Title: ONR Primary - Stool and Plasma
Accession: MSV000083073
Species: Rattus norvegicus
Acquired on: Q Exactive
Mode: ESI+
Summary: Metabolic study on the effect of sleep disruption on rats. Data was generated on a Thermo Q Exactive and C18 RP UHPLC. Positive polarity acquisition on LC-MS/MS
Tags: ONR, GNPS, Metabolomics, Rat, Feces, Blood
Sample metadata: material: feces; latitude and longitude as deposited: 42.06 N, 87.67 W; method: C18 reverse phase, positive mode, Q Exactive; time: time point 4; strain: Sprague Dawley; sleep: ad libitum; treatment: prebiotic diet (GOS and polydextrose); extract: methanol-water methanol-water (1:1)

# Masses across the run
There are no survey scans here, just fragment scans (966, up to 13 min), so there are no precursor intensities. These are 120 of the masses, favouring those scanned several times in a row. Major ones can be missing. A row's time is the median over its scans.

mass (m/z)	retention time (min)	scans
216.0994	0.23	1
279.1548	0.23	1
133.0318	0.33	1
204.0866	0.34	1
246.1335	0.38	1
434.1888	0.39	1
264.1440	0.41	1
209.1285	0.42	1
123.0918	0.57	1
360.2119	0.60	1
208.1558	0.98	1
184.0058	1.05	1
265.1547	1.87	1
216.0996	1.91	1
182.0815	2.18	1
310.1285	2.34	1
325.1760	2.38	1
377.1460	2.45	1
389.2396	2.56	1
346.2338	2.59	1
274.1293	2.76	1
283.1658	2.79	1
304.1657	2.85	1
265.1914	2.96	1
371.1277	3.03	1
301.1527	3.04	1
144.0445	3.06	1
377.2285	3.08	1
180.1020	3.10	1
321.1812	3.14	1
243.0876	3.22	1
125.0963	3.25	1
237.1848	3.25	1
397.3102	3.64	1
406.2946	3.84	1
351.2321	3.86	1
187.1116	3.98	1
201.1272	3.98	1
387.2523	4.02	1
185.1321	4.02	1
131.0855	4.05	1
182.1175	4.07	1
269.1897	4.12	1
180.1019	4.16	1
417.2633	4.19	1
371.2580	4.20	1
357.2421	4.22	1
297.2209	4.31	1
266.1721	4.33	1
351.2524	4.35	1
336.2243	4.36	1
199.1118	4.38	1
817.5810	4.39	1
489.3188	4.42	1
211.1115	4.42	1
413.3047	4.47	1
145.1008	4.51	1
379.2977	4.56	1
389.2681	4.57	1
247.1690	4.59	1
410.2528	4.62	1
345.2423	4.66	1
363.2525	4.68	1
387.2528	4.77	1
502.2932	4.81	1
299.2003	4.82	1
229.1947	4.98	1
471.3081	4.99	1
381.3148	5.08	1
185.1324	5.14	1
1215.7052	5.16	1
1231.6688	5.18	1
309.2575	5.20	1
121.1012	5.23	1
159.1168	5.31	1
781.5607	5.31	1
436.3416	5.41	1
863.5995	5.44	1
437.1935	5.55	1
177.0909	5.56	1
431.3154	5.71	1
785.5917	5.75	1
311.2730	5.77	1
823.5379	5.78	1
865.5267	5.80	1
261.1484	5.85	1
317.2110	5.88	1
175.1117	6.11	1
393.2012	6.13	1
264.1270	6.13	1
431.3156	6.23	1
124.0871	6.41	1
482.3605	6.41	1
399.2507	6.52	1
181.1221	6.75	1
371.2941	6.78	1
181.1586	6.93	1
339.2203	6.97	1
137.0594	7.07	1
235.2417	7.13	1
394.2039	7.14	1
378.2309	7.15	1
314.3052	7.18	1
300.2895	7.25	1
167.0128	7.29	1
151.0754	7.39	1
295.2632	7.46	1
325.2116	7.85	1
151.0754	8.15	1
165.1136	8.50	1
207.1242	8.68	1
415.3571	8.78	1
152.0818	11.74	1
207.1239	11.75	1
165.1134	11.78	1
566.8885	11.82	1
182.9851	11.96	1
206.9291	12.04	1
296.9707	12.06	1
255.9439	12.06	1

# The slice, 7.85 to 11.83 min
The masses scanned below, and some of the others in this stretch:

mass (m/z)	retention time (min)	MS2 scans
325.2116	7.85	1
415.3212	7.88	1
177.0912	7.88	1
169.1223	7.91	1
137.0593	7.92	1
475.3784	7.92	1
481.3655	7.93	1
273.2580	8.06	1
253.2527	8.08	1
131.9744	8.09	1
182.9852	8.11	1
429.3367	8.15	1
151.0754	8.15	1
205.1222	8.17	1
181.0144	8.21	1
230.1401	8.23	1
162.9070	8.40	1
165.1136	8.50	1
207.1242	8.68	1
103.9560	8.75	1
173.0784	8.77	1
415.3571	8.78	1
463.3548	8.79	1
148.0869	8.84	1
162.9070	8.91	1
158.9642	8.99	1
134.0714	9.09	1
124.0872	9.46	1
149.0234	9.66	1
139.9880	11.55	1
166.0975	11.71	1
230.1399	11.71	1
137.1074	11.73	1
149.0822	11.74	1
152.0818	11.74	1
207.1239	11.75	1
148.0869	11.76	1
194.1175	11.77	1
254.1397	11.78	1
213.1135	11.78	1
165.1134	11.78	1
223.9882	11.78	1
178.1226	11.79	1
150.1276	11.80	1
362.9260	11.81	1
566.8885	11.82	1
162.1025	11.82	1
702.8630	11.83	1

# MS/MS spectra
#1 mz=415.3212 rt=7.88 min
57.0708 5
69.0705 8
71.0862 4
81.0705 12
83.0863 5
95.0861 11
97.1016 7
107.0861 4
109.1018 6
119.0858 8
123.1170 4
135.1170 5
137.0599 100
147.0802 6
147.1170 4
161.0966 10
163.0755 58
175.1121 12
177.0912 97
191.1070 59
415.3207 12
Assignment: The ion is C27H43O3+. Estimated probability 0.99.
Chance of each structure: Cc1cc(O)cc2c1OC(C)(CCCC(C)CCCC(C)CCCC(C)C(=O)O)CC2 as [M+H-H2O]+: 0.24; CC(C)=CCC(=O)C(C)CCCC(C)CCCC1(C)CCc2cc(O)cc(C)c2O1 as [M+H]+ (in silico): 0.04; other: 0.72
Peak formulas, by exact mass: m/z 57.0708 C4H9+; m/z 69.0705 C5H9+; m/z 71.0862 C5H11+; m/z 81.0705 C6H9+; m/z 83.0863 C6H11+; m/z 95.0861 C7H11+; m/z 97.1016 C7H13+; m/z 107.0861 C8H11+; m/z 109.1018 C8H13+; m/z 119.0858 C9H11+; m/z 123.1170 C9H15+; m/z 135.1170 C10H15+; m/z 137.0599 C8H9O2+; m/z 147.0802 C10H11O+; m/z 147.1170 C11H15+; m/z 161.0966 C11H13O+; m/z 163.0755 C10H11O2+; m/z 175.1121 C12H15O+; m/z 177.0912 C11H13O2+; m/z 191.1070 C12H15O2+; m/z 415.3207 C27H43O3+ (precursor)

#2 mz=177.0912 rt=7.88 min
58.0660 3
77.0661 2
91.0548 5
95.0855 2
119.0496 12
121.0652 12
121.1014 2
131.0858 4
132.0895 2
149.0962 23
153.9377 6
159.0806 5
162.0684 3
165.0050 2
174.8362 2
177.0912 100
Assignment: The ion is C11H13O2+. Estimated probability 1.00.
Peak formulas, by exact mass: m/z 91.0548 C7H7+ (C4H6O2 lost); m/z 95.0855 C7H11+ (C4H2O2 lost); m/z 119.0496 C8H7O+ (C3H6O lost); m/z 121.0652 C8H9O+ (C3H4O lost); m/z 121.1014 C9H13+ (C2O2 lost); m/z 131.0858 C10H11+ (CH2O2 lost); m/z 149.0962 C10H13O+ (CO lost); m/z 159.0806 C11H11O+ (H2O lost); m/z 162.0684 C10H10O2+•; m/z 177.0912 C11H13O2+ (precursor)

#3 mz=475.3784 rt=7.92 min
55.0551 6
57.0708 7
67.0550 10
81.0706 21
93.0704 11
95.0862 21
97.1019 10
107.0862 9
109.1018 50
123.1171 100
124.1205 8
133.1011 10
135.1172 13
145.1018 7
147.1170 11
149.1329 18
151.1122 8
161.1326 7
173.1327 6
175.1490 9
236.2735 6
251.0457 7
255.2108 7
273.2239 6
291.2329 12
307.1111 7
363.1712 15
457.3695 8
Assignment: The ion is C30H51O4+. Estimated probability 0.98.
Peak formulas, by exact mass: m/z 55.0551 C4H7+; m/z 57.0708 C4H9+; m/z 67.0550 C5H7+; m/z 81.0706 C6H9+; m/z 93.0704 C7H9+; m/z 95.0862 C7H11+; m/z 97.1019 C7H13+; m/z 107.0862 C8H11+; m/z 109.1018 C8H13+; m/z 123.1171 C9H15+; m/z 133.1011 C10H13+; m/z 135.1172 C10H15+; m/z 145.1018 C11H13+; m/z 147.1170 C11H15+; m/z 149.1329 C11H17+; m/z 151.1122 C10H15O+; m/z 161.1326 C12H17+; m/z 173.1327 C13H17+; m/z 175.1490 C13H19+; m/z 255.2108 C19H27+; m/z 291.2329 C19H31O2+ (C11H20O2 lost); m/z 457.3695 C30H49O3+ (H2O lost)

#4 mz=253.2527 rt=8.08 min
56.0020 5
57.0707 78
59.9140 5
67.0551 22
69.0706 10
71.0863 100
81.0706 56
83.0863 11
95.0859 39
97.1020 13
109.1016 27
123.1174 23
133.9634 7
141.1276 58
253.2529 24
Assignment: The ion is C17H33O+. Estimated probability 1.00.
Peak formulas, by exact mass: m/z 57.0707 C4H9+ (C13H24O lost); m/z 67.0551 C5H7+ (C12H26O lost); m/z 69.0706 C5H9+ (C12H24O lost); m/z 71.0863 C5H11+ (C12H22O lost); m/z 81.0706 C6H9+ (C11H24O lost); m/z 83.0863 C6H11+ (C11H22O lost); m/z 95.0859 C7H11+ (C10H22O lost); m/z 97.1020 C7H13+ (C10H20O lost); m/z 109.1016 C8H13+ (C9H20O lost); m/z 123.1174 C9H15+ (C8H18O lost); m/z 141.1276 C9H17O+ (C8H16 lost); m/z 253.2529 C17H33O+ (precursor)

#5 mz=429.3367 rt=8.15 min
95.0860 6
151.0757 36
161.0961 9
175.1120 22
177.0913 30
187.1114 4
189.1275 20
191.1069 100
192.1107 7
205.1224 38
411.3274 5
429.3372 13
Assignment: The ion is C28H45O3+. Estimated probability 1.00. Likely class: Prenol lipids.
Peak formulas, by exact mass: m/z 95.0860 C7H11+; m/z 151.0757 C9H11O2+; m/z 161.0961 C11H13O+; m/z 175.1120 C12H15O+; m/z 177.0913 C11H13O2+; m/z 187.1114 C13H15O+; m/z 189.1275 C13H17O+; m/z 191.1069 C12H15O2+; m/z 205.1224 C13H17O2+; m/z 411.3274 C28H43O2+ (H2O lost); m/z 429.3372 C28H45O3+ (precursor)

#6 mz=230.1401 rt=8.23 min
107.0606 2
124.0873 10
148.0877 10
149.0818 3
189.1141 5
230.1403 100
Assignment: The ion is C12H16N5+. Estimated probability 1.00. Likely class: Diazines.
Peak formulas, by exact mass: m/z 107.0606 C6H7N2+ (C6H9N3 lost); m/z 124.0873 C6H10N3+ (C6H6N2 lost); m/z 148.0877 C8H10N3+ (C4H6N2 lost); m/z 149.0818 C7H9N4+ (C5H7N lost); m/z 189.1141 C10H13N4+ (C2H3N lost); m/z 230.1403 C12H16N5+ (precursor)

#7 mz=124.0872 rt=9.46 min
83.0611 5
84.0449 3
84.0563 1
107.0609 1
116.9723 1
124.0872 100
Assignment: The ion is C6H10N3+. Estimated probability 1.00.
Peak formulas, by exact mass: m/z 83.0611 C4H7N2+ (C2H3N lost); m/z 84.0563 C3H6N3+ (C3H4 lost); m/z 107.0609 C6H7N2+ (NH3 lost); m/z 124.0872 C6H10N3+ (precursor)

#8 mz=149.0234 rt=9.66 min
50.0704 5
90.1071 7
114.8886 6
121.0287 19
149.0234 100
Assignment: The ion is C8H5O3+. Estimated probability 0.94.
Peak formulas, by exact mass: m/z 121.0287 C7H5O2+ (CO lost); m/z 149.0234 C8H5O3+ (precursor)

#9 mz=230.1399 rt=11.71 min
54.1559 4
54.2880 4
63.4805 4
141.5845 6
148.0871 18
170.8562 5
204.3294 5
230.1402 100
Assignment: The ion is C12H16N5+. This scan alone may not settle the call.

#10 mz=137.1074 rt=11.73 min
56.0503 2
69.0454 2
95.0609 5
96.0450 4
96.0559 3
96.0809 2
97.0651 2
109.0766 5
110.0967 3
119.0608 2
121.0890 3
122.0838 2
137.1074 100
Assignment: The ion is C8H13N2+. Estimated probability 1.00.
Peak formulas, by exact mass: m/z 56.0503 C3H6N+ (C5H7N lost); m/z 69.0454 C3H5N2+ (C5H8 lost); m/z 95.0609 C5H7N2+ (C3H6 lost); m/z 96.0809 C6H10N+ (C2H3N lost); m/z 109.0766 C6H9N2+ (C2H4 lost); m/z 110.0967 C7H12N+ (HCN lost); m/z 121.0890 C8H11N+•; m/z 122.0838 C7H10N2+•; m/z 137.1074 C8H13N2+ (precursor)

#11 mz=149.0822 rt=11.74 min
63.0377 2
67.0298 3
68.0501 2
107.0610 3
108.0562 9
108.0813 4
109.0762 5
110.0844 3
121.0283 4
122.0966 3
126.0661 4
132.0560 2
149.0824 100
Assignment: The ion is C7H9N4+. Estimated probability 1.00.
Peak formulas, by exact mass: m/z 67.0298 C3H3N2+ (C4H6N2 lost); m/z 68.0501 C4H6N+ (C3H3N3 lost); m/z 107.0610 C6H7N2+ (CH2N2 lost); m/z 108.0562 C5H6N3+ (C2H3N lost); m/z 109.0762 C6H9N2+ (CN2 lost); m/z 132.0560 C7H6N3+ (NH3 lost); m/z 149.0824 C7H9N4+ (precursor)

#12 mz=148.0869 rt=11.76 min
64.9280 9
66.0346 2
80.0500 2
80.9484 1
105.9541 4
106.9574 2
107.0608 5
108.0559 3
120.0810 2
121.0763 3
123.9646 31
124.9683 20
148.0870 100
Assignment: Ion formula probably C8H10N3+.

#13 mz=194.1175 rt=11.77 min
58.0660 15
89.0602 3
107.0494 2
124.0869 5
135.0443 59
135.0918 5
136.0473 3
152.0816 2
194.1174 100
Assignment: Likely formula C11H15NO2 ([M+H]+, ion C11H16NO2+). This scan alone may not settle the call. Estimated probability 0.84.
Peak formulas, by exact mass: m/z 58.0660 C3H8N+ (C8H8O2 lost); m/z 107.0494 C7H7O+ (C4H9NO lost); m/z 135.0443 C8H7O2+ (C3H9N lost); m/z 194.1174 C11H16NO2+ (precursor)

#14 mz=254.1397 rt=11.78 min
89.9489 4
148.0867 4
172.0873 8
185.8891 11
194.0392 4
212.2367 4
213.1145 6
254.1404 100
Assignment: The ion is C14H16N5+. This scan alone may not settle the call.

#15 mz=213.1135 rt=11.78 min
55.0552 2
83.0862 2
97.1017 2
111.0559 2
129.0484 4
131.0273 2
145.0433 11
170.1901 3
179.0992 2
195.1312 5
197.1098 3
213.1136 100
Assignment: The ion is C12H13N4+. Another ion of the same compound would help confirm this.

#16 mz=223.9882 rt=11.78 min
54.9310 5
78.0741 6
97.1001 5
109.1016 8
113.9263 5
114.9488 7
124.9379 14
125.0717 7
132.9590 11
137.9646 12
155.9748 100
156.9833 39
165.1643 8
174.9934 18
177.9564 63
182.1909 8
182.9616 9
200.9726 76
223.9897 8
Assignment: Reads as inorganic or metal-containing ion. Estimated probability 0.80.

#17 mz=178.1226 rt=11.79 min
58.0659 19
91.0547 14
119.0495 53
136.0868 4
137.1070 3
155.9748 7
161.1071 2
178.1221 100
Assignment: Likely formula C11H16NO ([M]+, ion C11H16NO+). Estimated probability 0.87.
Chance of each structure for C11H16NO [M]+: trimethyl(phenacyl)azanium, C[N+](C)(C)CC(=O)c1ccccc1: 0.15; (2-formylphenyl)methyl-trimethylazanium, C[N+](C)(C)Cc1ccccc1C=O: 0.13; (4-formylphenyl)methyl-trimethylazanium, C[N+](C)(C)Cc1ccc(C=O)cc1: 0.04; other: 0.68
Peak formulas, by exact mass: m/z 58.0659 C3H8N+ (C8H8O lost); m/z 91.0547 C7H7+ (C4H9NO lost); m/z 119.0495 C8H7O+ (C3H9N lost); m/z 178.1221 C11H16NO+ (precursor)

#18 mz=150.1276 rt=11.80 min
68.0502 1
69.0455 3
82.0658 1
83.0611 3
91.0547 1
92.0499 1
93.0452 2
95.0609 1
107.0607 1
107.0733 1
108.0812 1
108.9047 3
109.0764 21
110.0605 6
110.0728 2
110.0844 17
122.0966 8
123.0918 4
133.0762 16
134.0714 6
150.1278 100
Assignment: The ion is C10H16N+.

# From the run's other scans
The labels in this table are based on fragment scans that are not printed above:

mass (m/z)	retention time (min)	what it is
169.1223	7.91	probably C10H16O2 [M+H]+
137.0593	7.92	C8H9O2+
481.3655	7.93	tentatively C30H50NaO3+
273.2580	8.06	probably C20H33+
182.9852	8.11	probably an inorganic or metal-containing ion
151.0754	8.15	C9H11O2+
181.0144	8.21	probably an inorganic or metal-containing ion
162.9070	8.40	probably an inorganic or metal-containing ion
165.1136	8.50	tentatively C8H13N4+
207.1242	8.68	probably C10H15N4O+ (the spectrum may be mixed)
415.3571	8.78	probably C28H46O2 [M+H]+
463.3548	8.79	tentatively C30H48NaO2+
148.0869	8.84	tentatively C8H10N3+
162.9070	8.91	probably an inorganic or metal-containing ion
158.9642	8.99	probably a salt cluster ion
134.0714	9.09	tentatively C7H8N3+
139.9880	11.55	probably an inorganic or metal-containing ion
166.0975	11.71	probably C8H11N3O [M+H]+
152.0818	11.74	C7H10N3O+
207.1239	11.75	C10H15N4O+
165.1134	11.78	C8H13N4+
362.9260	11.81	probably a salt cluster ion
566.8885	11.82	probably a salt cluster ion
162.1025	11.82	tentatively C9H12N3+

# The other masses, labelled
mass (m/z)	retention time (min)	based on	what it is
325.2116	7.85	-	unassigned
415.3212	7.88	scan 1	C27H43O3+
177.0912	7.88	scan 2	C11H13O2+
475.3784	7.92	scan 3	C30H51O4+
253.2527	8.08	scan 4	C17H33O+
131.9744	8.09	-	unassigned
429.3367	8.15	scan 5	C28H45O3+
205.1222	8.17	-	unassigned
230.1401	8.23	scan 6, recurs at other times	C12H16N5+ (perhaps background, or a peak's tail)
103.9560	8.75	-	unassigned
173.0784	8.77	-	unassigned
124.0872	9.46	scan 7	C6H10N3+
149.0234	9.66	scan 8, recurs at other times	C8H5O3+ (perhaps background, or a peak's tail)
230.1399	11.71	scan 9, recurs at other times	probably C12H16N5+ (perhaps background, or a peak's tail)
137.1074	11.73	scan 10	C8H13N2+
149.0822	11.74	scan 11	C7H9N4+
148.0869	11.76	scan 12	tentatively C8H10N3+
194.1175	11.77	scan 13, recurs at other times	probably C11H15NO2 [M+H]+ (perhaps background, or a peak's tail)
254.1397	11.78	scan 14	probably C14H16N5+
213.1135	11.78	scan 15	probably C12H13N4+
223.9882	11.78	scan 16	probably an inorganic or metal-containing ion
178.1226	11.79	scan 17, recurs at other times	probably C11H16NO [M]+ (perhaps background, or a peak's tail)
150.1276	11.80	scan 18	probably C10H16N+
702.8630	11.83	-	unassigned